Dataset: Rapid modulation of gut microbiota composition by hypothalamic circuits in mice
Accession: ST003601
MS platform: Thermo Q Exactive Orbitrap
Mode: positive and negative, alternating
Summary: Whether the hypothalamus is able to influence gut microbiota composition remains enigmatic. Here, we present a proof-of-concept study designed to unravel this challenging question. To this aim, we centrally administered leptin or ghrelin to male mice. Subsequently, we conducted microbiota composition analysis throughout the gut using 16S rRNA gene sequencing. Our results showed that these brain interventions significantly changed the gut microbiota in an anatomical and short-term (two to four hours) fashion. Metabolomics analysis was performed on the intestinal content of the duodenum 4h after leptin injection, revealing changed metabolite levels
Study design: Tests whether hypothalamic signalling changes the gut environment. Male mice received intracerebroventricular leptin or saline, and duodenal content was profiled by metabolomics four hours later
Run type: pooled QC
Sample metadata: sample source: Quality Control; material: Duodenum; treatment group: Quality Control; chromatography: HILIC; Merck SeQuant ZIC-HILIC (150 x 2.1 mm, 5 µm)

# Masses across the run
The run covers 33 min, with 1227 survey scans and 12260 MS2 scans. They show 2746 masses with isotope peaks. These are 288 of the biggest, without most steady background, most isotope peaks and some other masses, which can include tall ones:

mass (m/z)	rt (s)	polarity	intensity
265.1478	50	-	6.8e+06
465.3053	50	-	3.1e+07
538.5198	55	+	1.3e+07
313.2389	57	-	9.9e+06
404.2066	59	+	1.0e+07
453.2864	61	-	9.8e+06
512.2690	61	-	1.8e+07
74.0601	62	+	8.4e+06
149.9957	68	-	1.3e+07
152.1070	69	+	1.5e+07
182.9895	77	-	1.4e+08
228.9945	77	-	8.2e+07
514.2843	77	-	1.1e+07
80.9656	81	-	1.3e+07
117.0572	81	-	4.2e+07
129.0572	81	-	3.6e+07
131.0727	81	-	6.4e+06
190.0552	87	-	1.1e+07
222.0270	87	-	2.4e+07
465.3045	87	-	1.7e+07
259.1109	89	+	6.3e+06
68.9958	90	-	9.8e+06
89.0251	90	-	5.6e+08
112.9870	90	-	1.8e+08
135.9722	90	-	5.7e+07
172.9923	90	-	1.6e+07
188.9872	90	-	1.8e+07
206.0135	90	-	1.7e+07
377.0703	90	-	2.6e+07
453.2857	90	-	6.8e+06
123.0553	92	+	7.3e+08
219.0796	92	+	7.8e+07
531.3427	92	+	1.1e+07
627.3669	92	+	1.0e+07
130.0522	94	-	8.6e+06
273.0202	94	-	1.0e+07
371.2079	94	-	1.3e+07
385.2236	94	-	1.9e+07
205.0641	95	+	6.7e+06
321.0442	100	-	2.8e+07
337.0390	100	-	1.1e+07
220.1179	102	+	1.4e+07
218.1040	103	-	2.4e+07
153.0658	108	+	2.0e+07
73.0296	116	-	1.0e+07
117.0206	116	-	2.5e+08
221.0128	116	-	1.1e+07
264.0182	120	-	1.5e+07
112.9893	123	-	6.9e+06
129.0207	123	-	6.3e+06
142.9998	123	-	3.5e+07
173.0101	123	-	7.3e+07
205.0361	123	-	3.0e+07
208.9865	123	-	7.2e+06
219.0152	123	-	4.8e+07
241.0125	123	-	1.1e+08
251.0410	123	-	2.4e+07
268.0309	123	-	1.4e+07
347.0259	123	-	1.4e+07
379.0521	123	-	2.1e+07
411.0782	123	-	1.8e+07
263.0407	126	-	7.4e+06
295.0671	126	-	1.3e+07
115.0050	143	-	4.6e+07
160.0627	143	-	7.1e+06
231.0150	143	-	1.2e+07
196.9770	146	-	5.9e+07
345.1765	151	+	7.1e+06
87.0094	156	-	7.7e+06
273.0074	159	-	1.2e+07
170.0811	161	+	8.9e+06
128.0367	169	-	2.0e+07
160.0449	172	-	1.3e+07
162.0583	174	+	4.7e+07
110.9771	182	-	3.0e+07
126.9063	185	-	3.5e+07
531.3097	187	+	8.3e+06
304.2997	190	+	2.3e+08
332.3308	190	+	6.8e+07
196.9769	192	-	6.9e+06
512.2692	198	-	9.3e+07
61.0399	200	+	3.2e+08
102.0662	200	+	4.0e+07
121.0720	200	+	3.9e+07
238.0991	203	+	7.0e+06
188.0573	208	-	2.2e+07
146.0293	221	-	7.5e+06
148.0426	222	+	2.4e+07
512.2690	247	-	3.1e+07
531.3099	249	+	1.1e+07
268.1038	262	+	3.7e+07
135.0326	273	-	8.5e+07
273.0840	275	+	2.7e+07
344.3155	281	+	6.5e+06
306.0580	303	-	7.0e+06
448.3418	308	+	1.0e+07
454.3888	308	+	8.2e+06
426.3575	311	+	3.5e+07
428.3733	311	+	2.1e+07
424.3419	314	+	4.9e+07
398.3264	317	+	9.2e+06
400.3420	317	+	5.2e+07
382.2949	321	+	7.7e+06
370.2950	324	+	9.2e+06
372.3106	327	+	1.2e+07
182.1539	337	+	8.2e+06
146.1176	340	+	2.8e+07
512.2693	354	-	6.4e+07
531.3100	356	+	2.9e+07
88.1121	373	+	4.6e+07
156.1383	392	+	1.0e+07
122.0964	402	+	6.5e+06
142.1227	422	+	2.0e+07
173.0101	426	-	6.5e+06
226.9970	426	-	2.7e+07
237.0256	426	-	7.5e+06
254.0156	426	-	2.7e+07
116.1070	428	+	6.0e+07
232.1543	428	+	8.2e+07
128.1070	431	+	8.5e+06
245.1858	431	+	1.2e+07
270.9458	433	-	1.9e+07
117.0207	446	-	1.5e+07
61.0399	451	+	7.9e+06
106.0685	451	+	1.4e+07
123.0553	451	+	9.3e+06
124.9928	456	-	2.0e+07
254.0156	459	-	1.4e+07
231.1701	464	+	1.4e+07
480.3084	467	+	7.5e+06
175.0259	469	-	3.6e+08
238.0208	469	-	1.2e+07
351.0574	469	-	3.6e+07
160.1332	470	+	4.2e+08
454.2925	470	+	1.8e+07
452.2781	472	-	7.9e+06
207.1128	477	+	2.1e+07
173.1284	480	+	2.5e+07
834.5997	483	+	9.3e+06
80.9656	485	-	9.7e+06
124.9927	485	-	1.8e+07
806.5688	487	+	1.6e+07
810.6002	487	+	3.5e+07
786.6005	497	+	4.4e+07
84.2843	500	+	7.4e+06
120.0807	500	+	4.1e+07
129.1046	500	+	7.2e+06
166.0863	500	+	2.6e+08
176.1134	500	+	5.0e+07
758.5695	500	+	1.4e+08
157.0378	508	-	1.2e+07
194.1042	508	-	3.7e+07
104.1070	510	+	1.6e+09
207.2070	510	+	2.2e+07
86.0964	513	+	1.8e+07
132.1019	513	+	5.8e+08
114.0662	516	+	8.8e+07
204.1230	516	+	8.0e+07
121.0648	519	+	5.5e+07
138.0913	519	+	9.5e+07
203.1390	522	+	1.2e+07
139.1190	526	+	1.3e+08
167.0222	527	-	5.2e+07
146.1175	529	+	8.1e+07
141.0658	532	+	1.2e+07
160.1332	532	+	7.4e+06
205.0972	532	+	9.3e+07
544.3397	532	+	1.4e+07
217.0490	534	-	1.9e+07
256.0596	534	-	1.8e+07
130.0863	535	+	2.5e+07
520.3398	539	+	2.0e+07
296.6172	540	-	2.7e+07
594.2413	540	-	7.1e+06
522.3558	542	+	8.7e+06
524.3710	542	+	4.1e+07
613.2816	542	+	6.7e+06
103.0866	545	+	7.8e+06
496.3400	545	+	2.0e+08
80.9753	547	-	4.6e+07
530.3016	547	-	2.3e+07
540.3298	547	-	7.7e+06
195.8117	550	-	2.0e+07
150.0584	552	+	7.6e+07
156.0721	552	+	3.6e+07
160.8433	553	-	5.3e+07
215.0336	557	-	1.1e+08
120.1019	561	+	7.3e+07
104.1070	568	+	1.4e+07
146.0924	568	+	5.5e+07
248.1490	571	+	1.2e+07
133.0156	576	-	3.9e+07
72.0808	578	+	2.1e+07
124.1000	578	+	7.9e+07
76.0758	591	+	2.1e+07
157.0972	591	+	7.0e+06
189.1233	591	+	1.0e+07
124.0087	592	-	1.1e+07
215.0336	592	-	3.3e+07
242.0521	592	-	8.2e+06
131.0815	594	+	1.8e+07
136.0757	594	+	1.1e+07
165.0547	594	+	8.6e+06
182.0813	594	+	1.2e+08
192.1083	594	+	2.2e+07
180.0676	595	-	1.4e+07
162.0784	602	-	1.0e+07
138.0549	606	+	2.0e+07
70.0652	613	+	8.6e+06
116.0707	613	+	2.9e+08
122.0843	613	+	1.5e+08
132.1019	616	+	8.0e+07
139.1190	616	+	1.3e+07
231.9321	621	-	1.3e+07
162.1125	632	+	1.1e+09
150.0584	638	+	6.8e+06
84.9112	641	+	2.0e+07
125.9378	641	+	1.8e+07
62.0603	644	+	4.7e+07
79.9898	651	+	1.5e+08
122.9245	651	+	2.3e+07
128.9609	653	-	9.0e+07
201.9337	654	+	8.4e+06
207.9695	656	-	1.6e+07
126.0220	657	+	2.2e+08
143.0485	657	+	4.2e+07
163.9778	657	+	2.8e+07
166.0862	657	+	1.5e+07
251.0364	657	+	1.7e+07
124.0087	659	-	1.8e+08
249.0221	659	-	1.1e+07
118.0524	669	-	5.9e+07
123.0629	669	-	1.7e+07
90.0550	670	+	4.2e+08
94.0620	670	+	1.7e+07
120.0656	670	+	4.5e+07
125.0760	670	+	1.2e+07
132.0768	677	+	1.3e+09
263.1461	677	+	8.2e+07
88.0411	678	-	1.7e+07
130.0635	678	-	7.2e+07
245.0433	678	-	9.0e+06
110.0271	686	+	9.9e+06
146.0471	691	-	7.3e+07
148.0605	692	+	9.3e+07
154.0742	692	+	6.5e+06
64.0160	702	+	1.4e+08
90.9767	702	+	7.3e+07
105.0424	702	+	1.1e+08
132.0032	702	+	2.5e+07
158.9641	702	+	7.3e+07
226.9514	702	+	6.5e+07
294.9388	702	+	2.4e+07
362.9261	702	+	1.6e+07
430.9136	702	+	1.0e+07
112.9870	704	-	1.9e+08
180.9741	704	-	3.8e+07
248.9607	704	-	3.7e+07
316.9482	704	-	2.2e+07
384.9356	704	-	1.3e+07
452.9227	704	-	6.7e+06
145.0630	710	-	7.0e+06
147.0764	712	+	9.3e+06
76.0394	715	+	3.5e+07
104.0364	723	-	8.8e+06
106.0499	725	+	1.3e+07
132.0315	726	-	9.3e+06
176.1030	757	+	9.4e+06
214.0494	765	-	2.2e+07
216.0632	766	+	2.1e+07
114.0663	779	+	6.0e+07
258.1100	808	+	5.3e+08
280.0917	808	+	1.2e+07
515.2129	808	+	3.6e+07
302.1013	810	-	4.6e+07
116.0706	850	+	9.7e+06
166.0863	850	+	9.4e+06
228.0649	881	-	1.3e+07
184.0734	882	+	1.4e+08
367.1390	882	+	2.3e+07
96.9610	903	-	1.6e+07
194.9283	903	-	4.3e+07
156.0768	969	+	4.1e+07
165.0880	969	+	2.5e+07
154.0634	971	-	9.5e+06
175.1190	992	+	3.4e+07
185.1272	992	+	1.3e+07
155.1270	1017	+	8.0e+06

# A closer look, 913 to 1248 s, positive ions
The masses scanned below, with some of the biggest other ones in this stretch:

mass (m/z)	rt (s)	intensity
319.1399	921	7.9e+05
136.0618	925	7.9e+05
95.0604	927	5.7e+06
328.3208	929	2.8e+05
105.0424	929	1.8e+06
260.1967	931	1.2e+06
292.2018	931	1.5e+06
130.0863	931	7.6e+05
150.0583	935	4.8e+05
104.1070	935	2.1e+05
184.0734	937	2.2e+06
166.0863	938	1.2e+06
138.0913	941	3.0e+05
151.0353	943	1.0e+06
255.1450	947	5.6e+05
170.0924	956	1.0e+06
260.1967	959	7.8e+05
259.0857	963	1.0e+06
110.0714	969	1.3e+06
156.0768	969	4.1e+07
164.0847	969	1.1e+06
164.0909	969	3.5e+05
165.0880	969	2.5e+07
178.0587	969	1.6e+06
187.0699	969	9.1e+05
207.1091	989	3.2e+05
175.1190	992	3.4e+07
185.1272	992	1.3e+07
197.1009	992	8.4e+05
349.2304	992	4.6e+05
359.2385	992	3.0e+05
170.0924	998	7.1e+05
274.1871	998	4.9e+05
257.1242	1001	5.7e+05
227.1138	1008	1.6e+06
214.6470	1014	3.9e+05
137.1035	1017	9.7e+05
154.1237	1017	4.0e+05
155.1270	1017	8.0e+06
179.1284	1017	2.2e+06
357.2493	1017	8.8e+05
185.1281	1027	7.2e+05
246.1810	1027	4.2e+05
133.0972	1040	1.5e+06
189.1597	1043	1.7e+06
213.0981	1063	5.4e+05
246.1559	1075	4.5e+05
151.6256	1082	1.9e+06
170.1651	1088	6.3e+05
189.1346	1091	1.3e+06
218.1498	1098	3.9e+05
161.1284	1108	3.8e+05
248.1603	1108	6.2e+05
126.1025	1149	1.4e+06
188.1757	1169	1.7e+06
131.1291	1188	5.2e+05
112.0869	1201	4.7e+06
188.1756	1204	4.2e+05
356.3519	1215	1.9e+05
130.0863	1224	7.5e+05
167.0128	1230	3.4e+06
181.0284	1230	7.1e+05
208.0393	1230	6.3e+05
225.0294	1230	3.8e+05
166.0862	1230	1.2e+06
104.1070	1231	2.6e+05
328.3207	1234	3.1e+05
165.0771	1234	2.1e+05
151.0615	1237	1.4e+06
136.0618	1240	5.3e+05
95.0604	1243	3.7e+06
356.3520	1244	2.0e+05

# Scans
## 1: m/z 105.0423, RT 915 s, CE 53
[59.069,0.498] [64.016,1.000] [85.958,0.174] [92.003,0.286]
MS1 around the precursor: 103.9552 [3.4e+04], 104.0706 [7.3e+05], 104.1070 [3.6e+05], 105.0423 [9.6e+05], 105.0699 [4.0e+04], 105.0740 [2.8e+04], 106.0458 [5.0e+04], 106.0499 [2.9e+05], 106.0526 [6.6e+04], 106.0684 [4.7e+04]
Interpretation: Ion formula C4H6N2Na+; adduct and structure open. Another ion of the same compound would help confirm this. (p = 0.98).
Fragment ions:
64.016 C2H3NNa+

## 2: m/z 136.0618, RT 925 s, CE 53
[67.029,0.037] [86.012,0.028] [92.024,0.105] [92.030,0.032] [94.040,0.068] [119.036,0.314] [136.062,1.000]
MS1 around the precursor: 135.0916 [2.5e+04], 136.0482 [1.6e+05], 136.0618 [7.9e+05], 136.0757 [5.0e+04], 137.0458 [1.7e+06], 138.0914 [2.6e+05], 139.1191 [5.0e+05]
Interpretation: Ion formula C5H6N5+; adduct and structure open. (p = 1.00).
Fragment ions:
136.062 C5H6N5+ (precursor)
119.036 C5H3N4+
94.040 C4H4N3+
92.024 C4H2N3+
67.029 C3H3N2+

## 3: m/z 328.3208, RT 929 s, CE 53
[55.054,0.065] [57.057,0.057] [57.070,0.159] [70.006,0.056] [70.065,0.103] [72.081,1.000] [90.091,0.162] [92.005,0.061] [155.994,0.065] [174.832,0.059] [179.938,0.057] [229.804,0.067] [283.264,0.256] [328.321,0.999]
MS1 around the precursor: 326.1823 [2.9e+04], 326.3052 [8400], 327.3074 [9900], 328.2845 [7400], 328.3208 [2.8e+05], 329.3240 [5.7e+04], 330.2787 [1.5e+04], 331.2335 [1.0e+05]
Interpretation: Ion C20H42NO2+, likely [M+H]+ of C20H41NO2; structure open. (p = 0.96).
Possible structures for C20H41NO2 [M+H]+ (probability):
16% 2-(dimethylamino)ethyl hexadecanoate, CCCCCCCCCCCCCCCC(=O)OCCN(C)C
9% 1-(dimethylamino)ethyl hexadecanoate, CCCCCCCCCCCCCCCC(=O)OC(C)N(C)C
75% not listed
Fragment ions:
328.321 C20H42NO2+ (precursor)
283.264 C18H35O2+
90.091 C4H12NO+
72.081 C4H10N+
70.065 C4H8N+
57.070 C4H9+
55.054 C4H7+

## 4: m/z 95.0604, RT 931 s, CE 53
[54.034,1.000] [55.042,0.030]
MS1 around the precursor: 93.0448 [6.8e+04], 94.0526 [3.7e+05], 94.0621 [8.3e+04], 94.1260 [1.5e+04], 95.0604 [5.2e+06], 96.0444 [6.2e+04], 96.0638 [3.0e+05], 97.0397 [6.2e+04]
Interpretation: Ion formula C5H7N2+; adduct and structure open. (p = 1.00).
Fragment ions:
54.034 C3H4N+

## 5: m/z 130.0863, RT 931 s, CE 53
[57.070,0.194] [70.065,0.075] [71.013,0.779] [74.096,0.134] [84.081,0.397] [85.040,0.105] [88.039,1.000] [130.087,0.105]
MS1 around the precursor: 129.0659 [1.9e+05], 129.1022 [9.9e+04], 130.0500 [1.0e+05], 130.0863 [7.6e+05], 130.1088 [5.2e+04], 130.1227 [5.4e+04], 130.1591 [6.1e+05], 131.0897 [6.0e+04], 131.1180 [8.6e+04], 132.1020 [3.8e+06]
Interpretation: Ion C6H12NO2+, likely [M+H]+ of C6H11NO2; structure open. (p = 0.95).
Possible structures for C6H11NO2 [M+H]+ (probability):
9% CC(C)NC(=O)C=CO (in silico)
3% 3-propoxyprop-2-enamide, CCCOC=CC(N)=O
3% 3-hydroxy-N-propylprop-2-enamide, CCCNC(=O)C=CO
85% not listed
Fragment ions:
130.087 C6H12NO2+ (precursor)
88.039 C3H6NO2+
84.081 C5H10N+
74.096 C4H12N+
71.013 C3H3O2+
70.065 C4H8N+
57.070 C4H9+

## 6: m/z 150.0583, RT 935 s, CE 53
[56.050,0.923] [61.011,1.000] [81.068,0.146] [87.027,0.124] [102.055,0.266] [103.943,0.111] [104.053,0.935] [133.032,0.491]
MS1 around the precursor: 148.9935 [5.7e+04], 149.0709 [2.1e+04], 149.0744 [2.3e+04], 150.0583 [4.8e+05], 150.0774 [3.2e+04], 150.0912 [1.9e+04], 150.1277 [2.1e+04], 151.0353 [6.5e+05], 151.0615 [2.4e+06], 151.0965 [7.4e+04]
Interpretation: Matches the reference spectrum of Methionine. Formula C5H11NO2S, ion [M+H]+, structure CSCCC(N)C(=O)O. No standard was run, so an isomer is possible.
Fragment ions:
133.032 C5H9O2S+
104.053 C4H10NS+
102.055 C4H8NO2+
87.027 C4H7S+
61.011 C2H5S+
56.050 C3H6N+

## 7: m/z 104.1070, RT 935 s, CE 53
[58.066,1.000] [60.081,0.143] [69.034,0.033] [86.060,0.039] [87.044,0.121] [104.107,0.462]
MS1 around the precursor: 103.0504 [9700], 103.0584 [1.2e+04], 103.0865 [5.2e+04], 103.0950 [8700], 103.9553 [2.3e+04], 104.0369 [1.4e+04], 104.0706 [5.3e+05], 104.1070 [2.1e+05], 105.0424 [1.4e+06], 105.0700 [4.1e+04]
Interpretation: Ion formula C5H14NO+; adduct and structure open. (p = 1.00).
Fragment ions:
104.107 C5H14NO+ (precursor)
60.081 C3H10N+
58.066 C3H8N+

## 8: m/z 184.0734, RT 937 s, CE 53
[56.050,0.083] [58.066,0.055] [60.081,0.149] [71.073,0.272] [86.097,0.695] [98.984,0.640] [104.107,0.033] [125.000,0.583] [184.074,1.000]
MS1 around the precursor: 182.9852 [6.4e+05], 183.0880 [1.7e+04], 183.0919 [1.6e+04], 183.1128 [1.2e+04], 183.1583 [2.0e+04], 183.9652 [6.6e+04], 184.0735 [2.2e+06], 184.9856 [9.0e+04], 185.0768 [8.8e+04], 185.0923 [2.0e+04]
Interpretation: Ion formula C5H15NO4P+; adduct and structure open. (p = 1.00).
Fragment ions:
184.074 C5H15NO4P+ (precursor)
125.000 C2H6O4P+
104.107 C5H14NO+
98.984 H4O4P+
86.097 C5H12N+
60.081 C3H10N+
58.066 C3H8N+
56.050 C3H6N+

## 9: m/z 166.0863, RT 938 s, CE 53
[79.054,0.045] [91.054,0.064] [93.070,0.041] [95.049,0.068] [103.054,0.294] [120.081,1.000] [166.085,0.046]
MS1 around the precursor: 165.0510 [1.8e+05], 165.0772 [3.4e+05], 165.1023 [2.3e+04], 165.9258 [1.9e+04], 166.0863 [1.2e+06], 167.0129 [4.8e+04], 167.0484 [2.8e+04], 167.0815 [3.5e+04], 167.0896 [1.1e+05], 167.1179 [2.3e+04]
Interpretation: C9H11NO2, seen as [M+H]+. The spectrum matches Phenylalanine, NC(Cc1ccccc1)C(=O)O (MSI level 2). Isomers are not excluded.
Fragment ions:
166.085 C9H12NO2+ (precursor)
120.081 C8H10N+ phenylalanine immonium
103.054 C8H7+
95.049 C6H7O+
93.070 C7H9+ (*Cc1ccccc1)
91.054 C7H7+ benzyl/tropylium
79.054 C6H7+ (*c1ccccc1)

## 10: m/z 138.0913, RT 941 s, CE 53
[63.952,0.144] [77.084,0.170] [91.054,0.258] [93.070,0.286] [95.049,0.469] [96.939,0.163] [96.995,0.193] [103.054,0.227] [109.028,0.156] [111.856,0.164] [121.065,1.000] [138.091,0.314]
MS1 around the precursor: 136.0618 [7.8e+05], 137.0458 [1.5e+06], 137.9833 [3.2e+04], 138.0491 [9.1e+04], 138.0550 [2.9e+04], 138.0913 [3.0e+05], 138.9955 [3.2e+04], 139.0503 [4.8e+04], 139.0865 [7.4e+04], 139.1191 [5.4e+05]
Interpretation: Ion formula C8H12NO+; adduct and structure open. (p = 1.00).
Fragment ions:
138.091 C8H12NO+ (precursor)
121.065 C8H9O+
103.054 C8H7+
95.049 C6H7O+
93.070 C7H9+
91.054 C7H7+

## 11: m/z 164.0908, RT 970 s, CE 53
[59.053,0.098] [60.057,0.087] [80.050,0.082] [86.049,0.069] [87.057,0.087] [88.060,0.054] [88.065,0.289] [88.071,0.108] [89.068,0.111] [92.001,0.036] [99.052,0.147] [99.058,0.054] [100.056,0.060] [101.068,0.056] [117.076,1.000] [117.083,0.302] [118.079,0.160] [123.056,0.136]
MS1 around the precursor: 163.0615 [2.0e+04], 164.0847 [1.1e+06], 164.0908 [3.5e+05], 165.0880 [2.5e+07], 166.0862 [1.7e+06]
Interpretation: Unassigned. The spectrum may be mixed.

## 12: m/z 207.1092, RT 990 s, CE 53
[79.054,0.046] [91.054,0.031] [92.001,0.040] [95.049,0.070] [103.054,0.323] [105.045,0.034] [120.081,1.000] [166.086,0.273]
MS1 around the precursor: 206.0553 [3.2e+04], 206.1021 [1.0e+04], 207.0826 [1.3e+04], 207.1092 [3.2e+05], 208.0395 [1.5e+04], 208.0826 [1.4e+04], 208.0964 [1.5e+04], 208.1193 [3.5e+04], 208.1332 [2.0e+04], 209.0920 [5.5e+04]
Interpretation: Low-mass fragments fit 95.049 C6H7O+.

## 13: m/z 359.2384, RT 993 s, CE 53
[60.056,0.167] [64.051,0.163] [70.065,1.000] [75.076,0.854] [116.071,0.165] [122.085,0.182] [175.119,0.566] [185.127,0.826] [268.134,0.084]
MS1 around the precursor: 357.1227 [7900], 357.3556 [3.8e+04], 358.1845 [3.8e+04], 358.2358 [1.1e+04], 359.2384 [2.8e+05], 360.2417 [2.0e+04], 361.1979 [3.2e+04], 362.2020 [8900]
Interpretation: Low-mass fragments fit 116.071 C5H10NO2+, 70.065 C4H8N+. Often a marker: 70.065 (proline immonium); isomers are possible.

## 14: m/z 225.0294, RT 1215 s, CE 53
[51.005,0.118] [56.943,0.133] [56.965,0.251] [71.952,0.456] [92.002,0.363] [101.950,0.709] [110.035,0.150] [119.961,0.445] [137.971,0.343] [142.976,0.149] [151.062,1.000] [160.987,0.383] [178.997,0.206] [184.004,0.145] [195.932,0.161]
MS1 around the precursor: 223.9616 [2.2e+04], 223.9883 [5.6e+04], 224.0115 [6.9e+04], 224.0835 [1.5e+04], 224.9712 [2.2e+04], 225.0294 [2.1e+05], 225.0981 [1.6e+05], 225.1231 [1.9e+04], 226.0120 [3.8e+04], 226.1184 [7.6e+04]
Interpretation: Likely inorganic or metal-containing ion. (p = 0.80) The spectrum may be mixed.

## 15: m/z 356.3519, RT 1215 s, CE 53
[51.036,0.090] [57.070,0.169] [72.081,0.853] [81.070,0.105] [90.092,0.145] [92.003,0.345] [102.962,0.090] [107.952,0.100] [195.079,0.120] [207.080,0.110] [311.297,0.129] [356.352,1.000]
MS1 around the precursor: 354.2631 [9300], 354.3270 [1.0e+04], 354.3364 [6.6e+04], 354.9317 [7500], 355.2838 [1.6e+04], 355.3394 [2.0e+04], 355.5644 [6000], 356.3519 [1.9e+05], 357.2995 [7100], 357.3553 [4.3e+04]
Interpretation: Ion C22H46NO2+, likely [M+H]+ of C22H45NO2; structure open. A better scan would help confirm this. (p = 0.93).
Possible structures for C22H45NO2 [M+H]+ (probability):
26% 2-(dimethylamino)ethyl octadecanoate, CCCCCCCCCCCCCCCCCC(=O)OCCN(C)C
4% 1-(dimethylamino)ethyl octadecanoate, CCCCCCCCCCCCCCCCCC(=O)OC(C)N(C)C
70% not listed
Fragment ions:
356.352 C22H46NO2+ (precursor)
90.092 C4H12NO+
81.070 C6H9+
72.081 C4H10N+
57.070 C4H9+

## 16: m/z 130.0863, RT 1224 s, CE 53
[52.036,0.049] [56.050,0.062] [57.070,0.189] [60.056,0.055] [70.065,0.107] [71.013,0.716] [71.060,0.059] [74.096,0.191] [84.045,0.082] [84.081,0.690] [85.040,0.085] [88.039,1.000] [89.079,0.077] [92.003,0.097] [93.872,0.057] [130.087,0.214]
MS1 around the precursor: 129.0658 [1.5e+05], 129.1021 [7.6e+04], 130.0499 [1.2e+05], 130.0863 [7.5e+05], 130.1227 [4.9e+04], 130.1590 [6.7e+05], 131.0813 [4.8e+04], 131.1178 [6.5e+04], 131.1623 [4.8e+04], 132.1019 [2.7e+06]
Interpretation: Ion C6H12NO2+, likely [M+H]+ of C6H11NO2; structure open. (p = 0.97). Class: Carboxylic acids and derivatives.
Possible structures for C6H11NO2 [M+H]+ (probability):
33% Pipecolic acid, O=C(O)C1CCCCN1
4% 2-iminohexanoic acid, CCCCC(=N)C(=O)O
63% not listed
Fragment ions:
130.087 C6H12NO2+ (precursor)
88.039 C3H6NO2+
84.081 C5H10N+
84.045 C4H6NO+
74.096 C4H12N+
71.013 C3H3O2+
70.065 C4H8N+
57.070 C4H9+
56.050 C3H6N+

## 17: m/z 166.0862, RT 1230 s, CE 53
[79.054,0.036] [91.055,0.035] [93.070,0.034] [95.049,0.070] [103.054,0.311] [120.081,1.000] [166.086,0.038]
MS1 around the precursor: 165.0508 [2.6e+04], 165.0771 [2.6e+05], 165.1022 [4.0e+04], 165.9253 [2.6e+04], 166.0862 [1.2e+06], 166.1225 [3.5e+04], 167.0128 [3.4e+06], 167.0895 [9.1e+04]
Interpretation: [M+H]+ of Phenylalanine (C9H11NO2); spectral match. NC(Cc1ccccc1)C(=O)O.
Fragment ions:
166.086 C9H12NO2+ (precursor)
120.081 C8H10N+ phenylalanine immonium
103.054 C8H7+
95.049 C6H7O+
93.070 C7H9+ (*Cc1ccccc1)
91.055 C7H7+ benzyl/tropylium
79.054 C6H7+ (*c1ccccc1)

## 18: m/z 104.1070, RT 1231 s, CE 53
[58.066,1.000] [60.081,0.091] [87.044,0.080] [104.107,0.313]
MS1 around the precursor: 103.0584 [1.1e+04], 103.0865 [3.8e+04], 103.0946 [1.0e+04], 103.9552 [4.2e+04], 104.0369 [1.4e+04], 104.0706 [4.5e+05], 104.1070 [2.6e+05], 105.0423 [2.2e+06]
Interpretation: Ion formula C5H14NO+; adduct and structure open. (p = 1.00). Class: Organonitrogen compounds.
Fragment ions:
104.107 C5H14NO+ (precursor)
60.081 C3H10N+
58.066 C3H8N+

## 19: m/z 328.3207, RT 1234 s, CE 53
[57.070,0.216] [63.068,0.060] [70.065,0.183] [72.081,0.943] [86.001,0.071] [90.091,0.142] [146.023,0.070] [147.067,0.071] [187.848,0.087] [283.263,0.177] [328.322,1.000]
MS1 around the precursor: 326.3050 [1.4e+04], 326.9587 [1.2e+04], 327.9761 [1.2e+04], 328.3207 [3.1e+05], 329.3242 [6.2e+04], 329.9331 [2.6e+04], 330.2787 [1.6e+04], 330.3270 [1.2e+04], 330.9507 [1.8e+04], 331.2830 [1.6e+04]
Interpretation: Ion C20H42NO2+, likely [M+H]+ of C20H41NO2; structure open. (p = 0.96).
Possible structures for C20H41NO2 [M+H]+ (probability):
16% 2-(dimethylamino)ethyl hexadecanoate, CCCCCCCCCCCCCCCC(=O)OCCN(C)C
9% 1-(dimethylamino)ethyl hexadecanoate, CCCCCCCCCCCCCCCC(=O)OC(C)N(C)C
75% not listed
Fragment ions:
328.322 C20H42NO2+ (precursor)
283.263 C18H35O2+
90.091 C4H12NO+
72.081 C4H10N+
70.065 C4H8N+
57.070 C4H9+

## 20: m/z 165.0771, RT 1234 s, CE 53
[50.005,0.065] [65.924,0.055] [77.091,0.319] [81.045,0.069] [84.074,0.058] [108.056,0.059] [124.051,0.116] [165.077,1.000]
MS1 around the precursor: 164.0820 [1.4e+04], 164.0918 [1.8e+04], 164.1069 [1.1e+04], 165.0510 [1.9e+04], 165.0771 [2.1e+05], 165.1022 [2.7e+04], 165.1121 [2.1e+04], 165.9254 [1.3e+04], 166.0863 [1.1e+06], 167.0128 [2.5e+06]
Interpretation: Ion formula C7H9N4O+; adduct and structure open. A better scan would help confirm this.

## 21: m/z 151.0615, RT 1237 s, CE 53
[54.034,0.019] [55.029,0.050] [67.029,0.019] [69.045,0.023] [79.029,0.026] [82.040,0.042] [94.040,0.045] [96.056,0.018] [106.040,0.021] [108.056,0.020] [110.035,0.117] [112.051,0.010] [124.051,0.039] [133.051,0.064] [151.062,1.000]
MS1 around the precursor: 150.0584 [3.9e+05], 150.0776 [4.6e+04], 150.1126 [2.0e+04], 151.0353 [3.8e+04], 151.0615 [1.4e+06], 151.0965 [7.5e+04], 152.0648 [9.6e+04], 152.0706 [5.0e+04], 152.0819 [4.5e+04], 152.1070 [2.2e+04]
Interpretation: Level 3: related to the [M+H]+ ion of Hypoxanthine, O=c1[nH]cnc2[nH]cnc12, with +CH2 (+14.0157 Da). So [M+H]+ of C6H6N4O. The formula is firmer than the structure.
Fragment ions:
151.062 C6H7N4O+ (precursor)
133.051 C6H5N4+
124.051 C5H6N3O+
110.035 C4H4N3O+
108.056 C5H6N3+
106.040 C5H4N3+
96.056 C4H6N3+
94.040 C4H4N3+
82.040 C3H4N3+
79.029 C4H3N2+
69.045 C3H5N2+
67.029 C3H3N2+
55.029 C2H3N2+
54.034 C3H4N+

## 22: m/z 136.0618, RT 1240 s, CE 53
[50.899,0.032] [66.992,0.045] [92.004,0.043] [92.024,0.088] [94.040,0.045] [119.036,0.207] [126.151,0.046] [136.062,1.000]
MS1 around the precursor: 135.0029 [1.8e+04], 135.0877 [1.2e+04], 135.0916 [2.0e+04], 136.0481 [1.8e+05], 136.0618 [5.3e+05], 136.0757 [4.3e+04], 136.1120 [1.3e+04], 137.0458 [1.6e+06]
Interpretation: Ion formula C5H6N5+; adduct and structure open. (p = 1.00).
Fragment ions:
136.062 C5H6N5+ (precursor)
119.036 C5H3N4+
94.040 C4H4N3+
92.024 C4H2N3+

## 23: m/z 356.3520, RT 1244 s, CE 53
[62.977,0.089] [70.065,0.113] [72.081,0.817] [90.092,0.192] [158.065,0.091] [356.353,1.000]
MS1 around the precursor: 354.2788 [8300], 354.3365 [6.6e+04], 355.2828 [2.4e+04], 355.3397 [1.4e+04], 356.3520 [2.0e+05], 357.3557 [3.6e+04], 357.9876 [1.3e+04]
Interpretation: Ion formula C22H46NO2+; adduct and structure open. (p = 1.00).
Fragment ions:
356.353 C22H46NO2+ (precursor)
90.092 C4H12NO+
72.081 C4H10N+
70.065 C4H8N+

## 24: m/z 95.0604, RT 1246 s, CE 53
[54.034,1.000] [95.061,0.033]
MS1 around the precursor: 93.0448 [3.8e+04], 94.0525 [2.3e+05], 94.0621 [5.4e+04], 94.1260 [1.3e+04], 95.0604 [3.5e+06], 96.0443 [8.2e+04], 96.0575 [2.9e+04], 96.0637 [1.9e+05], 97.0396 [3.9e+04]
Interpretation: Ion formula C5H7N2+; adduct and structure open. (p = 1.00).
Fragment ions:
95.061 C5H7N2+ (precursor)
54.034 C3H4N+

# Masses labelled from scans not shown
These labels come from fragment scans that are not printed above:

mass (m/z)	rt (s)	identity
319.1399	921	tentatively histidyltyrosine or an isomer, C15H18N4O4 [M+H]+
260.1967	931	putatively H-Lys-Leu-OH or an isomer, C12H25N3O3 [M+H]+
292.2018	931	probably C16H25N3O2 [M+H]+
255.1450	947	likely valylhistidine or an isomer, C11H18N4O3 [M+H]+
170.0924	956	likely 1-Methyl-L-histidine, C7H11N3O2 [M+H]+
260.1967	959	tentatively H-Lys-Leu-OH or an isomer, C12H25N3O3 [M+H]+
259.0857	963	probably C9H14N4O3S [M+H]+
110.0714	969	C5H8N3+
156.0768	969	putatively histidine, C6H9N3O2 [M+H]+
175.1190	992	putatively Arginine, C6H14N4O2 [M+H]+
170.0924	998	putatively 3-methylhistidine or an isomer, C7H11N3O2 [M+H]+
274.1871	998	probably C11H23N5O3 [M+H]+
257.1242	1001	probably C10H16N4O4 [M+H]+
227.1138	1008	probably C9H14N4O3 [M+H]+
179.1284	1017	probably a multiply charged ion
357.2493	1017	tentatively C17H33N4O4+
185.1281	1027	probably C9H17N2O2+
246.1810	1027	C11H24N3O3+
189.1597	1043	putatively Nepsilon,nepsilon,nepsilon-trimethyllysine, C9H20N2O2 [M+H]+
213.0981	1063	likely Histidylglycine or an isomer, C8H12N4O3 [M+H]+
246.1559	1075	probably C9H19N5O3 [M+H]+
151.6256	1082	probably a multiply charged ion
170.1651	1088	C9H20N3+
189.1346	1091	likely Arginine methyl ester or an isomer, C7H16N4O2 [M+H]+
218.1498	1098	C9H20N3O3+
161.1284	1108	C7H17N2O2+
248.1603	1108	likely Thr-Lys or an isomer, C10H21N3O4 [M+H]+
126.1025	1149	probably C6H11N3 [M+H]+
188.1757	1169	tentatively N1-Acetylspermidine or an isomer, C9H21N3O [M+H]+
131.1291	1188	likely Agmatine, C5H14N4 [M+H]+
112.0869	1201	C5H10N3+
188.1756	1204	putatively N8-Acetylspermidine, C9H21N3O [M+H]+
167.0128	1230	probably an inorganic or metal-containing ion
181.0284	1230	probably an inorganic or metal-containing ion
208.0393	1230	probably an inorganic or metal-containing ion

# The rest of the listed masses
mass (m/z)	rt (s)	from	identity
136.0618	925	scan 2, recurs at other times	C5H6N5+ (perhaps background, or a peak's tail)
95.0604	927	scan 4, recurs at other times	C5H7N2+ (perhaps background, or a peak's tail)
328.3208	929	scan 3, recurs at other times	probably C20H41NO2 [M+H]+ (perhaps background, or a peak's tail)
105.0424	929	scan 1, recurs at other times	probably C4H6N2Na+ (perhaps background, or a peak's tail)
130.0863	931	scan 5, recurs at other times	probably C6H11NO2 [M+H]+ (perhaps background, or a peak's tail)
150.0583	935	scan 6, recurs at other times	putatively Methionine, C5H11NO2S [M+H]+ (perhaps background, or a peak's tail)
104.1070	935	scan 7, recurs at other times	C5H14NO+ (perhaps background, or a peak's tail)
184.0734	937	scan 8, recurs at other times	C5H15NO4P+ (perhaps background, or a peak's tail)
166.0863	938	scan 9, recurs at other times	putatively Phenylalanine, C9H11NO2 [M+H]+ (perhaps background, or a peak's tail)
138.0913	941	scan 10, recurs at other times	C8H12NO+ (perhaps background, or a peak's tail)
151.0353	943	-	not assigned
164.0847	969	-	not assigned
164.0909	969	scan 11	not assigned
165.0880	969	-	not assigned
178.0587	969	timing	probably [M+Na]+ of the molecule that gives 156.0768 (putatively histidine)
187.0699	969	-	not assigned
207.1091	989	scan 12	not assigned
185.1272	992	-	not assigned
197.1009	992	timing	probably [M+Na]+ of the molecule that gives 175.1190 (putatively Arginine)
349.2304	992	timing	probably [2M+H]+ of the molecule that gives 175.1190 (putatively Arginine)
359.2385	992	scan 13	not assigned
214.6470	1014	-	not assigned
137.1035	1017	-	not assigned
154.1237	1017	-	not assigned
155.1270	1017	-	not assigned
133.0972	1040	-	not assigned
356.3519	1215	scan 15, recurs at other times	probably C22H45NO2 [M+H]+ (perhaps background, or a peak's tail)
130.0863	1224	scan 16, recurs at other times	probably C6H11NO2 [M+H]+ (perhaps background, or a peak's tail)
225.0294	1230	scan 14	probably an inorganic or metal-containing ion
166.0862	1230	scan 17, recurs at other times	putatively Phenylalanine, C9H11NO2 [M+H]+ (perhaps background, or a peak's tail)
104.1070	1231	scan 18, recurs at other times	C5H14NO+ (perhaps background, or a peak's tail)
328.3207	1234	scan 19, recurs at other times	probably C20H41NO2 [M+H]+ (perhaps background, or a peak's tail)
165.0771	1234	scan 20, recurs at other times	probably C7H9N4O+ (perhaps background, or a peak's tail)
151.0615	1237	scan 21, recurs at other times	probably C6H6N4O [M+H]+ (perhaps background, or a peak's tail)
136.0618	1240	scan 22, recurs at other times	C5H6N5+ (perhaps background, or a peak's tail)
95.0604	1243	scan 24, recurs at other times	C5H7N2+ (perhaps background, or a peak's tail)
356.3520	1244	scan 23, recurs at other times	C22H46NO2+ (perhaps background, or a peak's tail)

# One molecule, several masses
- At 969 s, 2 masses probably come from one molecule, putatively histidine (C6H9N3O2): 156.0768 [M+H]+ and 178.0587 [M+Na]+.
- At 992 s, 3 masses probably come from one molecule, putatively Arginine (C6H14N4O2): 175.1190 [M+H]+, 197.1009 [M+Na]+ and 349.2304 [2M+H]+.